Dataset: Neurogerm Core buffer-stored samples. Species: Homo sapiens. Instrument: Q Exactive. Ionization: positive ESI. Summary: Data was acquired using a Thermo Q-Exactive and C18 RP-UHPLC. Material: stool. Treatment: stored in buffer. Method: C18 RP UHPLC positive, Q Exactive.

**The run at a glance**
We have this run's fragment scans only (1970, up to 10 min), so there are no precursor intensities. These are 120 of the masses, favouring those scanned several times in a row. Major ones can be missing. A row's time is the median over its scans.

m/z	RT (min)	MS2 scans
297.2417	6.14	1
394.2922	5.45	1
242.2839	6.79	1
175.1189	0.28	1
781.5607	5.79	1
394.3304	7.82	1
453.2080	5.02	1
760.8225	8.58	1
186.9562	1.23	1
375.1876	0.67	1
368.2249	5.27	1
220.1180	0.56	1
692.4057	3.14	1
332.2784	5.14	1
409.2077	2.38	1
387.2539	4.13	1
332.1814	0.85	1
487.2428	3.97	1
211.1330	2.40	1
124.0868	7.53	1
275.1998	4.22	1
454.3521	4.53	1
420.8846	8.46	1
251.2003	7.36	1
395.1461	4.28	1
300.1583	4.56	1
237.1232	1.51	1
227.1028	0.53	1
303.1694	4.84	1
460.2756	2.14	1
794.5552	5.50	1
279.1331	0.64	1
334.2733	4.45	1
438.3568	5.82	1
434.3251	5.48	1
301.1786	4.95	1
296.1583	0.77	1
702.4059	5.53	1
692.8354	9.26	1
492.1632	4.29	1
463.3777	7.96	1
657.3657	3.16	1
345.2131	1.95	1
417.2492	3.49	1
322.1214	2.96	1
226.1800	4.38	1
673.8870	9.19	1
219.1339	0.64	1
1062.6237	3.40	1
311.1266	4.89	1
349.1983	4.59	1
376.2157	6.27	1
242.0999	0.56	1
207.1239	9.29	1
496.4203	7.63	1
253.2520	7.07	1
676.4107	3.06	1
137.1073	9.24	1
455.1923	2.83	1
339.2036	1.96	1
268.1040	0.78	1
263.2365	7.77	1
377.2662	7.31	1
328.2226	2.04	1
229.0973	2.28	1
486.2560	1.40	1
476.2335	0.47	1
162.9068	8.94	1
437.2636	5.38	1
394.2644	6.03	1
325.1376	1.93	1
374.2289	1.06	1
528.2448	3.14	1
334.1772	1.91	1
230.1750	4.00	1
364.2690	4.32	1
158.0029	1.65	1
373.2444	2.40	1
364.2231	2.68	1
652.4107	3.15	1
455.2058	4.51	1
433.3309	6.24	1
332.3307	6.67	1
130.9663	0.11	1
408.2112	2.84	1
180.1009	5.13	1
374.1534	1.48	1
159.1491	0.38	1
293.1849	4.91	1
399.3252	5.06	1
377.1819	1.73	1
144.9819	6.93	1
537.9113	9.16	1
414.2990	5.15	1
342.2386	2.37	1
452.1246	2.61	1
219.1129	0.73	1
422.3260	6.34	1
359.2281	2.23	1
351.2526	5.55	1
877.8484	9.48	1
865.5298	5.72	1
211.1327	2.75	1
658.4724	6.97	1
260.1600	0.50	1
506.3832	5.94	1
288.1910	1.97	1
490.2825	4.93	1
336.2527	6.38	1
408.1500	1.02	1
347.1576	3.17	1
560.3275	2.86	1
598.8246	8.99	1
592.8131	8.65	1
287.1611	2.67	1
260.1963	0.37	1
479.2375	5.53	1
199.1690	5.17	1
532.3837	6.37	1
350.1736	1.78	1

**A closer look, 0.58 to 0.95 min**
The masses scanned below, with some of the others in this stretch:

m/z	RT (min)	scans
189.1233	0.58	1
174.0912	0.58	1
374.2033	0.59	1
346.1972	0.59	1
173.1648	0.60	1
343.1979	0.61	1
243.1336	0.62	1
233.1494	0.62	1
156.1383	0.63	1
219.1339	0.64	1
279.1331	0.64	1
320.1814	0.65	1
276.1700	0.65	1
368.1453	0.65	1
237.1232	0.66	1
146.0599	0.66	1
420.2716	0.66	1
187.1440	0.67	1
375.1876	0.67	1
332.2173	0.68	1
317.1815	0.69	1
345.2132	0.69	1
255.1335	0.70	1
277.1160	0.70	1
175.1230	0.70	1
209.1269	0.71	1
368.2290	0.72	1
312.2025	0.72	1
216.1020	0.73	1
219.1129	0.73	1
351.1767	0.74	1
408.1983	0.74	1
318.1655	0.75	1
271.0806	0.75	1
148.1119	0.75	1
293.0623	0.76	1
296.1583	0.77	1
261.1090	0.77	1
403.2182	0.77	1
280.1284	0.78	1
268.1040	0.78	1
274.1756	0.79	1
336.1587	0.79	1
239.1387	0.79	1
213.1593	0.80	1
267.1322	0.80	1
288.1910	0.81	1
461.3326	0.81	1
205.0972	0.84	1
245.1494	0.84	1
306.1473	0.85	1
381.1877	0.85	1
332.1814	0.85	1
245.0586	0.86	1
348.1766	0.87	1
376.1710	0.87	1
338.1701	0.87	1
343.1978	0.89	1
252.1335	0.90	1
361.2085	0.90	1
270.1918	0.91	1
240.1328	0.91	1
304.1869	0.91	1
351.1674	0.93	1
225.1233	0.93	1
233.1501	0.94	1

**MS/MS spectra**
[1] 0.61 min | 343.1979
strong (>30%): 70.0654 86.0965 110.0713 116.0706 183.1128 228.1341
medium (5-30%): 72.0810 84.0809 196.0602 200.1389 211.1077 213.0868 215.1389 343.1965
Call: [M+H]+ of C15H26N4O5; a weak lead is Leu-Asn-Pro, CC(C)CC(N)C(=O)NC(CC(N)=O)C(=O)N1CCCC1C(=O)O or something close to it.
Peak formulas, by exact mass:
343.1965 precursor
228.1341 C10H18N3O3+ (loss of C5H9NO2)
215.1389 C10H19N2O3+ (loss of C5H8N2O2)
213.0868 C9H13N2O4+ (loss of C6H14N2O)
211.1077 C10H15N2O3+ (loss of C5H12N2O2)
200.1389 C9H18N3O2+ (loss of C6H9NO3)
196.0602 C9H10NO4+ (loss of C6H17N3O)
183.1128 C9H15N2O2+ (loss of C6H12N2O3)
116.0706 C5H10NO2+
110.0713 C5H8N3+
86.0965 C5H12N+
84.0809 C5H10N+
72.0810 C4H10N+
70.0654 C4H8N+
Ranked candidates for C15H26N4O5 [M+H]+:
Leu-Asn-Pro, CC(C)CC(N)C(=O)NC(CC(N)=O)C(=O)N1CCCC1C(=O)O 38%
Ile-Asn-Pro, CCC(C)C(N)C(=O)NC(CC(N)=O)C(=O)N1CCCC1C(=O)O 7%
none of these 55%

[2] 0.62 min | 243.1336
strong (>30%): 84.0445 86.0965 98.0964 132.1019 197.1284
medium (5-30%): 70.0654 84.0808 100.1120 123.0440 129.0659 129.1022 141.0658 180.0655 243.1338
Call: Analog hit: Pyroglutamylvaline | CC(C)C(NC(=O)C1CCC(=O)N1)C(=O)O | [M+H]+ | delta +14.0157 | +CH2. (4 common, 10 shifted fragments) So [M+H]+ of C11H18N2O4. Reads as one more CH2 (methylated form or homolog). The scaffold is a hypothesis.
Peak formulas, by exact mass:
243.1338 precursor
197.1284 C10H17N2O2+ (loss of CH2O2)
132.1019 C6H14NO2+ (loss of C5H5NO2)
129.0659 C5H9N2O2+ (loss of C6H10O2)
100.1120 C6H14N+ (loss of C5H5NO4)
86.0965 C5H12N+ (loss of C6H7NO4)
84.0808 C5H10N+ (loss of C6H9NO4)
84.0445 C4H6NO+ (loss of C7H13NO3)
70.0654 C4H8N+ (loss of C7H11NO4)

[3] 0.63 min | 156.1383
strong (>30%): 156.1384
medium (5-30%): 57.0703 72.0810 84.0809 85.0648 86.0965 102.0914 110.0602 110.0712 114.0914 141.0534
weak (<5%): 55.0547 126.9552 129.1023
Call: Ion formula C9H18NO+; adduct and structure open.
Peak formulas, by exact mass:
156.1384 precursor
114.0914 C6H12NO+ (loss of C3H6)
102.0914 C5H12NO+ (loss of C4H6)
86.0965 C5H12N+ (loss of C4H6O)
85.0648 C5H9O+ (loss of C4H9N)
84.0809 C5H10N+ (loss of C4H8O)
72.0810 C4H10N+ (loss of C5H8O)
57.0703 C4H9+ (loss of C5H9NO)
55.0547 C4H7+ (loss of C5H11NO)

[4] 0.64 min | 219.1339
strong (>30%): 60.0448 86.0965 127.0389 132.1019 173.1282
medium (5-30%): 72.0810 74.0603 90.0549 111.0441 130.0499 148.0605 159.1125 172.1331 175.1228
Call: C9H19N2O4+; most likely C9H18N2O4 as [M+H]+. No structure assigned. Likely class: Carboxylic acids and derivatives.
Peak formulas, by exact mass:
173.1282 C8H17N2O2+ (loss of CH2O2)
159.1125 C7H15N2O2+ (loss of C2H4O2)
148.0605 C5H10NO4+ (loss of C4H9N)
132.1019 C6H14NO2+ (loss of C3H5NO2)
130.0499 C5H8NO3+ (loss of C4H11NO)
127.0389 C6H7O3+
111.0441 C6H7O2+
90.0549 C3H8NO2+ (loss of C6H11NO2)
86.0965 C5H12N+ (loss of C4H7NO4)
74.0603 C3H8NO+ (loss of C6H11NO3)
72.0810 C4H10N+ (loss of C5H9NO4)
60.0448 C2H6NO+ (loss of C7H13NO3)

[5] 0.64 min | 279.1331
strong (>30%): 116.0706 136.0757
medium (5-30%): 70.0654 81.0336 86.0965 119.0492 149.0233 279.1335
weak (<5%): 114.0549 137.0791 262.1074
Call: Level 2: tyrosyl-proline | C14H18N2O4 | [M+H]+ | NC(Cc1ccc(O)cc1)C(=O)N1CCCC1C(=O)O.
Peak formulas, by exact mass:
279.1335 precursor
262.1074 C14H16NO4+ (loss of NH3)
149.0233 C8H5O3+ (loss of C6H14N2O)
136.0757 C8H10NO+ tyrosine immonium
119.0492 C8H7O+ (loss of C6H12N2O3)
116.0706 C5H10NO2+ (*N1CCCC1C(=O)O)
114.0549 C5H8NO2+ (*N1CCCC1C(=O)O)
86.0965 C5H12N+ (loss of C9H7NO4)
70.0654 C4H8N+ pyrrolinium (proline/pyrrolidine immonium)

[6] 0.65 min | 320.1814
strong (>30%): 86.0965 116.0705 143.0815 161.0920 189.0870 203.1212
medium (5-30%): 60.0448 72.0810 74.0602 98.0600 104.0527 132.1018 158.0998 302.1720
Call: C13H26N3O6+; most likely C13H25N3O6 as [M+H]+. No structure assigned.
Peak formulas, by exact mass:
302.1720 C13H24N3O5+ (loss of H2O)
189.0870 C7H13N2O4+ (loss of C6H13NO2)
161.0920 C6H13N2O3+ (loss of C7H13NO3)
143.0815 C6H11N2O2+ (loss of C7H15NO4)
132.1018 C6H14NO2+ (loss of C7H12N2O4)
116.0705 C5H10NO2+
98.0600 C5H8NO+
86.0965 C5H12N+
74.0602 C3H8NO+
72.0810 C4H10N+
60.0448 C2H6NO+
Ranked candidates for C13H25N3O6 [M+H]+:
Ser-Thr-Ile, CCC(C)C(NC(=O)C(NC(=O)C(N)CO)C(C)O)C(=O)O 11%
Ser-Thr-Leu, CC(C)CC(NC(=O)C(NC(=O)C(N)CO)C(C)O)C(=O)O 9%
none of these 80%

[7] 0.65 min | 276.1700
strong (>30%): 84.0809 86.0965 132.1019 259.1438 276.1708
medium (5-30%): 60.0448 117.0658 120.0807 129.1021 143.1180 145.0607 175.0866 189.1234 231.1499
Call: Ion formula C15H22N3O2+; adduct and structure open.
Peak formulas, by exact mass:
276.1708 precursor
259.1438 C15H19N2O2+ (loss of NH3)
231.1499 C14H19N2O+ (loss of CH3NO)
175.0866 C10H11N2O+ (loss of C5H11NO)
143.1180 C7H15N2O+ (loss of C8H7NO)
132.1019 C6H14NO2+ (loss of C9H8N2)
129.1021 C6H13N2O+ (loss of C9H9NO)
120.0807 C8H10N+ (loss of C7H12N2O2)
117.0658 C4H9N2O2+ (loss of C11H13N)
86.0965 C5H12N+ (loss of C10H10N2O2)
84.0809 C5H10N+ (loss of C10H12N2O2)
60.0448 C2H6NO+
Ranked candidates for C15H21N3O2 [M+H]+:
3-(4-aminobutyl)-6-benzylpiperazine-2,5-dione, NCCCCC1NC(=O)C(Cc2ccccc2)NC1=O 11%
none of these 89%

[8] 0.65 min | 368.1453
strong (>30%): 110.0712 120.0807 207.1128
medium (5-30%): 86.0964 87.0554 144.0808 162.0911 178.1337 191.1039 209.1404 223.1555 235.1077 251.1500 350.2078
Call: Likely Ser-Phe-Asp, NC(CO)C(=O)NC(Cc1ccccc1)C(=O)NC(CC(=O)O)C(=O)O or a close isomer (C16H21N3O7, [M+H]+).
Peak formulas, by exact mass:
235.1077 C12H15N2O3+ (loss of C4H7NO4)
207.1128 C11H15N2O2+ (loss of C5H7NO5)
178.1337 C10H16N3+ (loss of C6H6O7)
162.0911 C10H12NO+
144.0808 C10H10N+
120.0807 C8H10N+
110.0712 C5H8N3+
87.0554 C3H7N2O+
86.0964 C5H12N+

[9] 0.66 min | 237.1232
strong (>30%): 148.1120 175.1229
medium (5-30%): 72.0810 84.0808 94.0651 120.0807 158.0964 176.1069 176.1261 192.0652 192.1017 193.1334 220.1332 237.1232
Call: Ion formula C12H17N2O3+; adduct and structure open.
Peak formulas, by exact mass:
237.1232 precursor
193.1334 C11H17N2O+ (loss of CO2)
192.1017 C11H14NO2+ (loss of CH3NO)
192.0652 C10H10NO3+ (loss of C2H7N)
176.1069 C11H14NO+ (loss of CH3NO2)
175.1229 C11H15N2+ (loss of CH2O3)
158.0964 C11H12N+ (loss of CH5NO3)
148.1120 C10H14N+ (loss of C2H3NO3)
120.0807 C8H10N+ (loss of C4H7NO3)
94.0651 C6H8N+ (loss of C6H9NO3)
84.0808 C5H10N+ (loss of C7H7NO3)
72.0810 C4H10N+ (loss of C8H7NO3)

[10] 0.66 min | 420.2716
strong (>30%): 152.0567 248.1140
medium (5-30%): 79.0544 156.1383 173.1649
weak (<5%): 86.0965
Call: Fragments with one fitting formula: 173.1649 C9H21N2O+, 156.1383 C9H18NO+, 79.0544 C6H7+. No formula scored well. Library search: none.

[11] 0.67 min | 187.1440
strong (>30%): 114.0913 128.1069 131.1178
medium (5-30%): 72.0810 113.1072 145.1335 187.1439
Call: Ion formula C9H19N2O2+; adduct and structure open. May be an in-source fragment.
Peak formulas, by exact mass:
187.1439 precursor
145.1335 C7H17N2O+ (loss of C2H2O)
131.1178 C6H15N2O+ (loss of C3H4O)
128.1069 C7H14NO+ (loss of C2H5NO)
114.0913 C6H12NO+ (loss of C3H7NO)
113.1072 C6H13N2+ (loss of C3H6O2)
72.0810 C4H10N+ (loss of C5H9NO2)

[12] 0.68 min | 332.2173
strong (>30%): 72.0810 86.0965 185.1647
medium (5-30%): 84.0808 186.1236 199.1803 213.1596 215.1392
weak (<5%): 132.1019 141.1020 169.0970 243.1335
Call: C15H30N3O5+; most likely C15H29N3O5 as [M+H]+. No structure assigned.
Peak formulas, by exact mass:
243.1335 C11H19N2O4+ (loss of C4H11NO)
215.1392 C10H19N2O3+ (loss of C5H11NO2)
213.1596 C11H21N2O2+ (loss of C4H9NO3)
199.1803 C11H23N2O+ (loss of C4H7NO4)
186.1236 C8H16N3O2+ (loss of C7H14O3)
185.1647 C10H21N2O+ (loss of C5H9NO4)
169.0970 C8H13N2O2+ (loss of C7H17NO3)
141.1020 C7H13N2O+ (loss of C8H17NO4)
132.1019 C6H14NO2+
86.0965 C5H12N+
84.0808 C5H10N+
72.0810 C4H10N+
Ranked candidates for C15H29N3O5 [M+H]+:
Leu-Val-Thr, CC(C)CC(N)C(=O)NC(C(=O)NC(C(=O)O)C(C)O)C(C)C 9%
Ile-Val-Thr, CCC(C)C(N)C(=O)NC(C(=O)NC(C(=O)O)C(C)O)C(C)C 3%
none of these 88%

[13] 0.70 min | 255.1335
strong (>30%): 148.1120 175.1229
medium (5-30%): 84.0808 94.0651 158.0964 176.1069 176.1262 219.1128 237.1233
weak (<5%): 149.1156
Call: Likely pyrraline, NC(CCCCn1c(C=O)ccc1CO)C(=O)O (C12H18N2O4, [M+H]+).
Peak formulas, by exact mass:
237.1233 C12H17N2O3+ (loss of H2O)
219.1128 C12H15N2O2+ (loss of 2 H2O)
176.1069 C11H14NO+ (loss of CH5NO3)
175.1229 C11H15N2+ (loss of CH4O4)
158.0964 C11H12N+
148.1120 C10H14N+ (loss of C2H5NO4)
94.0651 C6H8N+ (loss of C6H11NO4)
84.0808 C5H10N+ (loss of C7H9NO4)
Ranked candidates for C12H18N2O4 [M+H]+:
pyrraline, NC(CCCCn1c(C=O)ccc1CO)C(=O)O 70%
NC(CCCCc1cc(CO)[nH]c1C=O)C(=O)O 4%
none of these 26%

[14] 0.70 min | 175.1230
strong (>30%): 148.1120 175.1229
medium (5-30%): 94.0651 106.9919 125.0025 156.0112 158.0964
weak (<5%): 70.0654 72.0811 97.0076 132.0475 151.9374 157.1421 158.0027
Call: Tentative composition C11H15N2+. May be an in-source fragment.
Peak formulas, by exact mass:
175.1229 precursor
158.0964 C11H12N+ (loss of NH3)
148.1120 C10H14N+ (loss of HCN)
94.0651 C6H8N+ (loss of C5H7N)
72.0811 C4H10N+ (loss of C7H5N)
70.0654 C4H8N+ (loss of C7H7N)

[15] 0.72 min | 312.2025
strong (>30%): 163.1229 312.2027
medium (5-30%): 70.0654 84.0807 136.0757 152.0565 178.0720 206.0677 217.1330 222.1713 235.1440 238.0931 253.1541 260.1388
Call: Formula candidates: C14H26N5O3+, score 0.86. The first would be C14H25N5O3 as [M+H]+. If C14H26N5O3+: fragments: 253.1541 C13H21N2O3+, 235.1440 C13H19N2O2+, 222.1713 C11H20N5+, 217.1330 C13H17N2O+, 163.1229 C10H15N2+, 152.0565 C5H6N5O+, 136.0757 C8H10NO+, 84.0807 C5H10N+, 70.0654 C4H8N+. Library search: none.

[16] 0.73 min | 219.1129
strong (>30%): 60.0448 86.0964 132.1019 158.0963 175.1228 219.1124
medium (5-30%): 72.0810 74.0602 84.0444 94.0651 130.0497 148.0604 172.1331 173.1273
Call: C12H15N2O2+; most likely C12H14N2O2 as [M+H]+. No structure assigned.
Peak formulas, by exact mass:
219.1124 precursor
175.1228 C11H15N2+ (loss of CO2)
158.0963 C11H12N+ (loss of CH3NO2)
94.0651 C6H8N+ (loss of C6H7NO2)
84.0444 C4H6NO+ (loss of C8H9NO)
74.0602 C3H8NO+ (loss of C9H7NO)
72.0810 C4H10N+ (loss of C8H5NO2)
60.0448 C2H6NO+ (loss of C10H9NO)

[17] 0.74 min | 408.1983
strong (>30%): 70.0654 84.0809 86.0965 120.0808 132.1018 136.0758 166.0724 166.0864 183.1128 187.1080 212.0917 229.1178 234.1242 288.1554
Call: C16H30N3O9+; most likely C16H29N3O9 as [M+H]+. No structure assigned.
Peak formulas, by exact mass:
288.1554 C12H22N3O5+ (loss of C4H8O4)
234.1242 C14H18O3+•
229.1178 C10H17N2O4+ (loss of C6H13NO5)
212.0917 C10H14NO4+ (loss of C6H16N2O5)
187.1080 C8H15N2O3+
183.1128 C9H15N2O2+
166.0864 C9H12NO2+
136.0758 C8H10NO+
132.1018 C6H14NO2+
120.0808 C8H10N+
86.0965 C5H12N+
84.0809 C5H10N+
70.0654 C4H8N+

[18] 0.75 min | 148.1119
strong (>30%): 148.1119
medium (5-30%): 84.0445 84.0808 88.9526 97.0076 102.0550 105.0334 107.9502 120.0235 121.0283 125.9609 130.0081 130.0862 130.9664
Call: Tentative composition C10H14N+. A better scan would help confirm this. Much of the strong signal is not assigned to this ion.

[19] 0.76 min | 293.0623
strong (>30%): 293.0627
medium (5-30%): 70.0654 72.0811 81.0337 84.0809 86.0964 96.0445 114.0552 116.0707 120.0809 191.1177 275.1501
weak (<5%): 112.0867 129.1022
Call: Fragments with one fitting formula: 86.0964 C5H12N+, 84.0809 C5H10N+, 81.0337 C5H5O+, 72.0811 C4H10N+, 70.0654 C4H8N+. Commonly read as 86.0964 (leucine or isoleucine immonium), 84.0809 (lysine or pipecolate immonium), 70.0654 (proline immonium), though other structures fit. Formula candidates: C10H17N2O4S2+, score 0.09. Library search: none.

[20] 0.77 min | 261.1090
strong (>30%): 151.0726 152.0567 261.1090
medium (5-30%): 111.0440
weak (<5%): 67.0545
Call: C11H13N6O2+; most likely C11H12N6O2 as [M+H]+. No structure assigned.
Peak formulas, by exact mass:
261.1090 precursor
152.0567 C5H6N5O+ (loss of C6H7NO)
111.0440 C6H7O2+ (loss of C5H6N6)
67.0545 C5H7+ (loss of C6H6N6O2)
Ranked candidates for C11H12N6O2 [M+H]+:
Nc1nc(N)c2ncn(C3C=CC(C(=O)O)C3)c2n1 (in silico) 19%
none of these 81%

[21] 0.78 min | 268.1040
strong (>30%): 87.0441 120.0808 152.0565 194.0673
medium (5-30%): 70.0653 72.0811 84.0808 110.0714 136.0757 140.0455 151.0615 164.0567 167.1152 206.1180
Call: C10H14N5O4+; most likely C10H13N5O4 as [M+H]+. No structure assigned. Likely class: Imidazopyrimidines.
Peak formulas, by exact mass:
194.0673 C7H8N5O2+ (loss of C3H6O2)
164.0567 C6H6N5O+ (loss of C4H8O3)
152.0565 C5H6N5O+ (loss of C5H8O3)
151.0615 C6H7N4O+ (loss of C4H7NO3)
140.0455 C5H6N3O2+ (loss of C5H8N2O2)
136.0757 C8H10NO+ (loss of C2H4N4O3)
120.0808 C8H10N+ (loss of C2H4N4O4)
110.0714 C5H8N3+ (loss of C5H6N2O4)
87.0441 C4H7O2+ (loss of C6H7N5O2)
84.0808 C5H10N+ (loss of C5H4N4O4)
72.0811 C4H10N+ (loss of C6H4N4O4)
70.0653 C4H8N+ (loss of C6H6N4O4)
Ranked candidates for C10H13N5O4 [M+H]+:
2'-Deoxyguanosine, N=c1nc(O)c2ncn(C3CC(O)C(CO)O3)c2[nH]1 6%
C=C(CO)OCOCn1cnc2c(=O)[nH]c(N)nc21 (in silico) 6%
2-[(2-amino-6-oxo-1H-purin-9-yl)methoxy]ethyl acetate, CC(=O)OCCOCn1cnc2c(=O)[nH]c(N)nc21 5%
none of these 83%

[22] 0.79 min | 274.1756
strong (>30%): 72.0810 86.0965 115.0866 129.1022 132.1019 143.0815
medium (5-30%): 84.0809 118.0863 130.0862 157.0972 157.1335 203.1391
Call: Tentative composition C12H24N3O4+. A better scan would help confirm this.
Peak formulas, by exact mass:
203.1391 C9H19N2O3+ (loss of C3H5NO)
157.1335 C8H17N2O+ (loss of C4H7NO3)
157.0972 C7H13N2O2+ (loss of C5H11NO2)
143.0815 C6H11N2O2+ (loss of C6H13NO2)
132.1019 C6H14NO2+ (loss of C6H10N2O2)
130.0862 C6H12NO2+ (loss of C6H12N2O2)
129.1022 C6H13N2O+ (loss of C6H11NO3)
118.0863 C5H12NO2+ (loss of C7H12N2O2)
115.0866 C5H11N2O+ (loss of C7H13NO3)
86.0965 C5H12N+ (loss of C7H12N2O4)
84.0809 C5H10N+ (loss of C7H14N2O4)
72.0810 C4H10N+
Ranked candidates for C12H23N3O4 [M+H]+:
Ala-Ala-Leu, CC(C)CC(NC(=O)C(C)NC(=O)C(C)N)C(=O)O 24%
Ala-Ala-Ile, CCC(C)C(NC(=O)C(C)NC(=O)C(C)N)C(=O)O 7%
none of these 69%

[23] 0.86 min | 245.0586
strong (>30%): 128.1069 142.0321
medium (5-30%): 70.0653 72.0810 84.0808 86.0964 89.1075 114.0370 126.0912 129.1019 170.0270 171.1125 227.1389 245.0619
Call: C9H13N2O4S+; most likely C9H12N2O4S as [M+H]+. No structure assigned.
Peak formulas, by exact mass:
245.0619 precursor
170.0270 C7H8NO2S+ (loss of C2H5NO2)
142.0321 C6H8NOS+ (loss of C3H5NO3)
129.1019 C6H13N2O+ (loss of C3O3S)
126.0912 C7H12NO+ (loss of C2HNO3S)
114.0370 C5H8NS+ (loss of C4H5NO4)
84.0808 C5H10N+ (loss of C4H3NO4S)
72.0810 C4H10N+ (loss of C5H3NO4S)
70.0653 C4H8N+ (loss of C5H5NO4S)
Ranked candidates for C9H12N2O4S [M+H]+:
O=C(O)CNC(=O)C1CSC2CCC(=O)N21 (in silico) 15%
none of these 85%

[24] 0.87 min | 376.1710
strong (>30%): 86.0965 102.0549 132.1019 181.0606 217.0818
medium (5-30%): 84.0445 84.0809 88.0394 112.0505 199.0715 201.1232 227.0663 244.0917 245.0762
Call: C15H26N3O8+; most likely C15H25N3O8 as [M+H]+. No structure assigned.
Peak formulas, by exact mass:
245.0762 C9H13N2O6+ (loss of C6H13NO2)
244.0917 C9H14N3O5+ (loss of C6H12O3)
227.0663 C9H11N2O5+ (loss of C6H15NO3)
217.0818 C8H13N2O5+ (loss of C7H13NO3)
201.1232 C9H17N2O3+ (loss of C6H9NO5)
199.0715 C8H11N2O4+ (loss of C7H15NO4)
181.0606 C8H9N2O3+ (loss of C7H17NO5)
132.1019 C6H14NO2+
112.0505 C4H6N3O+
102.0549 C4H8NO2+
88.0394 C3H6NO2+
86.0965 C5H12N+
84.0809 C5H10N+
84.0445 C4H6NO+
Ranked candidates for C15H25N3O8 [M+H]+:
Asp-Glu-Leu, CC(C)CC(NC(=O)C(CCC(=O)O)NC(=O)C(N)CC(=O)O)C(=O)O 10%
Asp-Glu-Ile, CCC(C)C(NC(=O)C(CCC(=O)O)NC(=O)C(N)CC(=O)O)C(=O)O 7%
Glu-Asp-Ile, CCC(C)C(NC(=O)C(CC(=O)O)NC(=O)C(N)CCC(=O)O)C(=O)O 4%
none of these 79%

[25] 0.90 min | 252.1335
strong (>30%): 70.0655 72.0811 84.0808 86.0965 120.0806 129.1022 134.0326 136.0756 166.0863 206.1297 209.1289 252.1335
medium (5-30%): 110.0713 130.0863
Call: Tentative composition C12H18N3O3+.
Peak formulas, by exact mass:
252.1335 precursor
209.1289 C11H17N2O2+ (loss of HNCO)
206.1297 C11H16N3O+ (loss of CH2O2)
166.0863 C9H12NO2+ (loss of C3H6N2O)
136.0756 C8H10NO+ (loss of C4H8N2O2)
130.0863 C6H12NO2+ (loss of C6H6N2O)
129.1022 C6H13N2O+ (loss of C6H5NO2)
120.0806 C8H10N+ (loss of C4H8N2O3)
110.0713 C5H8N3+ (loss of C7H10O3)
86.0965 C5H12N+ (loss of C7H6N2O3)
84.0808 C5H10N+ (loss of C7H8N2O3)
72.0811 C4H10N+ (loss of C8H8N2O3)
70.0655 C4H8N+ (loss of C8H10N2O3)
Ranked candidates for C12H17N3O3 [M+H]+:
CCCC=CC(=O)NC(Cc1cnc[nH]1)C(=O)O (in silico) 13%
none of these 87%

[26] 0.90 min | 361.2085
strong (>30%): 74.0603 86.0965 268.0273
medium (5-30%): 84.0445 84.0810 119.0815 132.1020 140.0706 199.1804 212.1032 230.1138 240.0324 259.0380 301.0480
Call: C15H29N4O6+; most likely C15H28N4O6 as [M+H]+. No structure assigned.
Peak formulas, by exact mass:
230.1138 C9H16N3O4+ (loss of C6H13NO2)
212.1032 C9H14N3O3+ (loss of C6H15NO3)
199.1804 C11H23N2O+ (loss of C4H6N2O5)
140.0706 C7H10NO2+
132.1020 C6H14NO2+
119.0815 C4H11N2O2+
86.0965 C5H12N+
84.0810 C5H10N+
84.0445 C4H6NO+
74.0603 C3H8NO+

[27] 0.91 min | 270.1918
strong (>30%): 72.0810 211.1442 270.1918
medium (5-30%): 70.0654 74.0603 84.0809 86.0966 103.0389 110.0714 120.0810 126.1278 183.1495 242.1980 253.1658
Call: C12H24N5O2+; most likely C12H23N5O2 as [M+H]+. No structure assigned.
Peak formulas, by exact mass:
270.1918 precursor
253.1658 C12H21N4O2+ (loss of NH3)
242.1980 C11H24N5O+ (loss of CO)
211.1442 C11H19N2O2+ (loss of CH5N3)
183.1495 C10H19N2O+ (loss of C2H5N3O)
126.1278 C8H16N+ (loss of C4H8N4O2)
120.0810 C8H10N+ (loss of C4H14N4O2)
110.0714 C5H8N3+ (loss of C7H16N2O2)
86.0966 C5H12N+ (loss of C7H12N4O2)
84.0809 C5H10N+ (loss of C7H14N4O2)
74.0603 C3H8NO+ (loss of C9H16N4O)
72.0810 C4H10N+ (loss of C8H14N4O2)
70.0654 C4H8N+
Ranked candidates for C12H23N5O2 [M+H]+:
cyclo(L-Leu-Arg), CC(C)CC1NC(=O)C(CCCNC(=N)N)NC1=O 19%
CCC(C)C1NC(=O)C(CCCNC(=N)N)NC1=O (in silico) 7%
none of these 74%

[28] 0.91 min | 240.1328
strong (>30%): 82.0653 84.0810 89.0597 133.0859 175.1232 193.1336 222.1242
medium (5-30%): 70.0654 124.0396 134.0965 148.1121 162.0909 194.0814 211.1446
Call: Best formula C11H17N3O3 as [M+H]+; not identified further.
Peak formulas, by exact mass:
222.1242 C11H16N3O2+ (loss of H2O)
194.0814 C10H12NO3+ (loss of CH6N2)
162.0909 C10H12NO+ (loss of CH6N2O2)
148.1121 C10H14N+ (loss of CH4N2O3)
134.0965 C9H12N+ (loss of C2H6N2O3)
124.0396 C6H6NO2+ (loss of C5H12N2O)
84.0810 C5H10N+ (loss of C6H8N2O3)
82.0653 C5H8N+ (loss of C6H10N2O3)
70.0654 C4H8N+ (loss of C7H10N2O3)

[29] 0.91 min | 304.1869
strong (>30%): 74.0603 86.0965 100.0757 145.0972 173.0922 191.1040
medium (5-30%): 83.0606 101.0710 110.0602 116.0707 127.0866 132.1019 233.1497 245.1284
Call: C13H26N3O5+; most likely C13H25N3O5 as [M+H]+. No structure assigned. Likely class: Polypeptides.
Peak formulas, by exact mass:
233.1497 C10H21N2O4+ (loss of C3H5NO)
173.0922 C7H13N2O3+ (loss of C6H13NO2)
145.0972 C6H13N2O2+ (loss of C7H13NO3)
132.1019 C6H14NO2+ (loss of C7H12N2O3)
127.0866 C6H11N2O+ (loss of C7H15NO4)
116.0707 C5H10NO2+ (loss of C8H16N2O3)
110.0602 C6H8NO+ (loss of C7H18N2O4)
101.0710 C4H9N2O+
100.0757 C5H10NO+
86.0965 C5H12N+
83.0606 C4H7N2+
74.0603 C3H8NO+
Ranked candidates for C13H25N3O5 [M+H]+:
Ala-Thr-Leu, CC(C)CC(NC(=O)C(NC(=O)C(C)N)C(C)O)C(=O)O 10%
Thr-Ala-Leu, CC(C)CC(NC(=O)C(C)NC(=O)C(N)C(C)O)C(=O)O 6%
Ala-Thr-Ile, CCC(C)C(NC(=O)C(NC(=O)C(C)N)C(C)O)C(=O)O 4%
none of these 80%

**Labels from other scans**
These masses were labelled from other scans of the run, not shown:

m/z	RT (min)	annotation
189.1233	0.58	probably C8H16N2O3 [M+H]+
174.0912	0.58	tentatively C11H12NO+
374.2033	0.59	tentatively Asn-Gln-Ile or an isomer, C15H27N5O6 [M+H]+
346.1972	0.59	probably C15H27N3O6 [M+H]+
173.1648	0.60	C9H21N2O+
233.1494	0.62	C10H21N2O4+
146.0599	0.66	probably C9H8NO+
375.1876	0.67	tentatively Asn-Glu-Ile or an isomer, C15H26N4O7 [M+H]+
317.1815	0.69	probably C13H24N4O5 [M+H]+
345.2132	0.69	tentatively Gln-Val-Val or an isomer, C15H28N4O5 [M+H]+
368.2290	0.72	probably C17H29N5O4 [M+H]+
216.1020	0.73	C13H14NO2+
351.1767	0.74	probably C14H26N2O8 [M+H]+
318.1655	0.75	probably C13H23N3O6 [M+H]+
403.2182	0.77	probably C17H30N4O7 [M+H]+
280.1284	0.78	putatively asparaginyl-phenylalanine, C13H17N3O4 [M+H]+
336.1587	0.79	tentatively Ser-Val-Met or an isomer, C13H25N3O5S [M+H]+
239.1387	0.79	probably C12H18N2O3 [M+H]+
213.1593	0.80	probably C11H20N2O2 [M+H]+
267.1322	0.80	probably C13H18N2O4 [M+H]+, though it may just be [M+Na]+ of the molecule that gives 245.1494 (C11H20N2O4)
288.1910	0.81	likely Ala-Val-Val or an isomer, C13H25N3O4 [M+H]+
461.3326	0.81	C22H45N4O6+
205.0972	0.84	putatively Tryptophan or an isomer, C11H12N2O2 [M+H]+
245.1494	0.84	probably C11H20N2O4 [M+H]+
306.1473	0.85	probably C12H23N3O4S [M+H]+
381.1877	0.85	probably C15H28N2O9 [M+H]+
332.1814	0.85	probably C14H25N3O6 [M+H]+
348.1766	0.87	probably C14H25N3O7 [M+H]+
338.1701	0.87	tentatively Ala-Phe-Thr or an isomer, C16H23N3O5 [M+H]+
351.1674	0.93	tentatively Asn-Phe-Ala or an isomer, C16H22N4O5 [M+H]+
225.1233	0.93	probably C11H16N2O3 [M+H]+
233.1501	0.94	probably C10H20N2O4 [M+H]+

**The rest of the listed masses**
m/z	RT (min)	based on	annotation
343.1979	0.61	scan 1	tentatively Leu-Asn-Pro or an isomer, C15H26N4O5 [M+H]+
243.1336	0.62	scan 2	probably C11H18N2O4 [M+H]+
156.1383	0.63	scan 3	C9H18NO+
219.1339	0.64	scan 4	probably C9H18N2O4 [M+H]+
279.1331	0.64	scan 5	putatively tyrosyl-proline, C14H18N2O4 [M+H]+
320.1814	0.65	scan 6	probably C13H25N3O6 [M+H]+
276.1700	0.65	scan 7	C15H22N3O2+
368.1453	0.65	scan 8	likely Ser-Phe-Asp or an isomer, C16H21N3O7 [M+H]+
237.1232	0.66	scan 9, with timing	probably [M+H-H2O]+ of the molecule that gives 255.1335 (likely pyrraline)
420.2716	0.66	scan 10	unknown
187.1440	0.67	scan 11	C9H19N2O2+
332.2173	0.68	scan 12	probably C15H29N3O5 [M+H]+
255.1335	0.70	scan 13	likely pyrraline, C12H18N2O4 [M+H]+
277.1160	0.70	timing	probably [M+Na]+ of the molecule that gives 255.1335 (likely pyrraline)
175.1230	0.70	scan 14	tentatively C11H15N2+
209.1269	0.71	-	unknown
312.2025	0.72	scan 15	unknown
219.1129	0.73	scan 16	probably C12H14N2O2 [M+H]+
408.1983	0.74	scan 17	probably C16H29N3O9 [M+H]+
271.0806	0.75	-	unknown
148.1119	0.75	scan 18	tentatively C10H14N+ (the spectrum may be mixed)
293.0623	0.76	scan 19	unknown
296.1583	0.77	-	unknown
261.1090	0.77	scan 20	probably C11H12N6O2 [M+H]+
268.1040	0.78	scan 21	probably C10H13N5O4 [M+H]+
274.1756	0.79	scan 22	tentatively C12H24N3O4+
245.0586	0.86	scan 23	probably C9H12N2O4S [M+H]+
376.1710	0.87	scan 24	probably C15H25N3O8 [M+H]+
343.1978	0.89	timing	probably [M+H-H2O]+ of the molecule that gives 361.2085 (C15H28N4O6)
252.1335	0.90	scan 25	tentatively C12H18N3O3+
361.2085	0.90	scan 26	probably C15H28N4O6 [M+H]+
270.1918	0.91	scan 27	probably C12H23N5O2 [M+H]+
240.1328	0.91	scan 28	probably C11H17N3O3 [M+H]+
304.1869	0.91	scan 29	probably C13H25N3O5 [M+H]+

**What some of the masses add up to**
- At 0.70 min, 3 masses probably come from one molecule, likely pyrraline (C12H18N2O4): 255.1335 [M+H]+, 277.1160 [M+Na]+ and 237.1232 [M+H-H2O]+.
- At 0.90 min, 2 masses probably come from one molecule, C15H28N4O6: 361.2085 [M+H]+ and 343.1978 [M+H-H2O]+.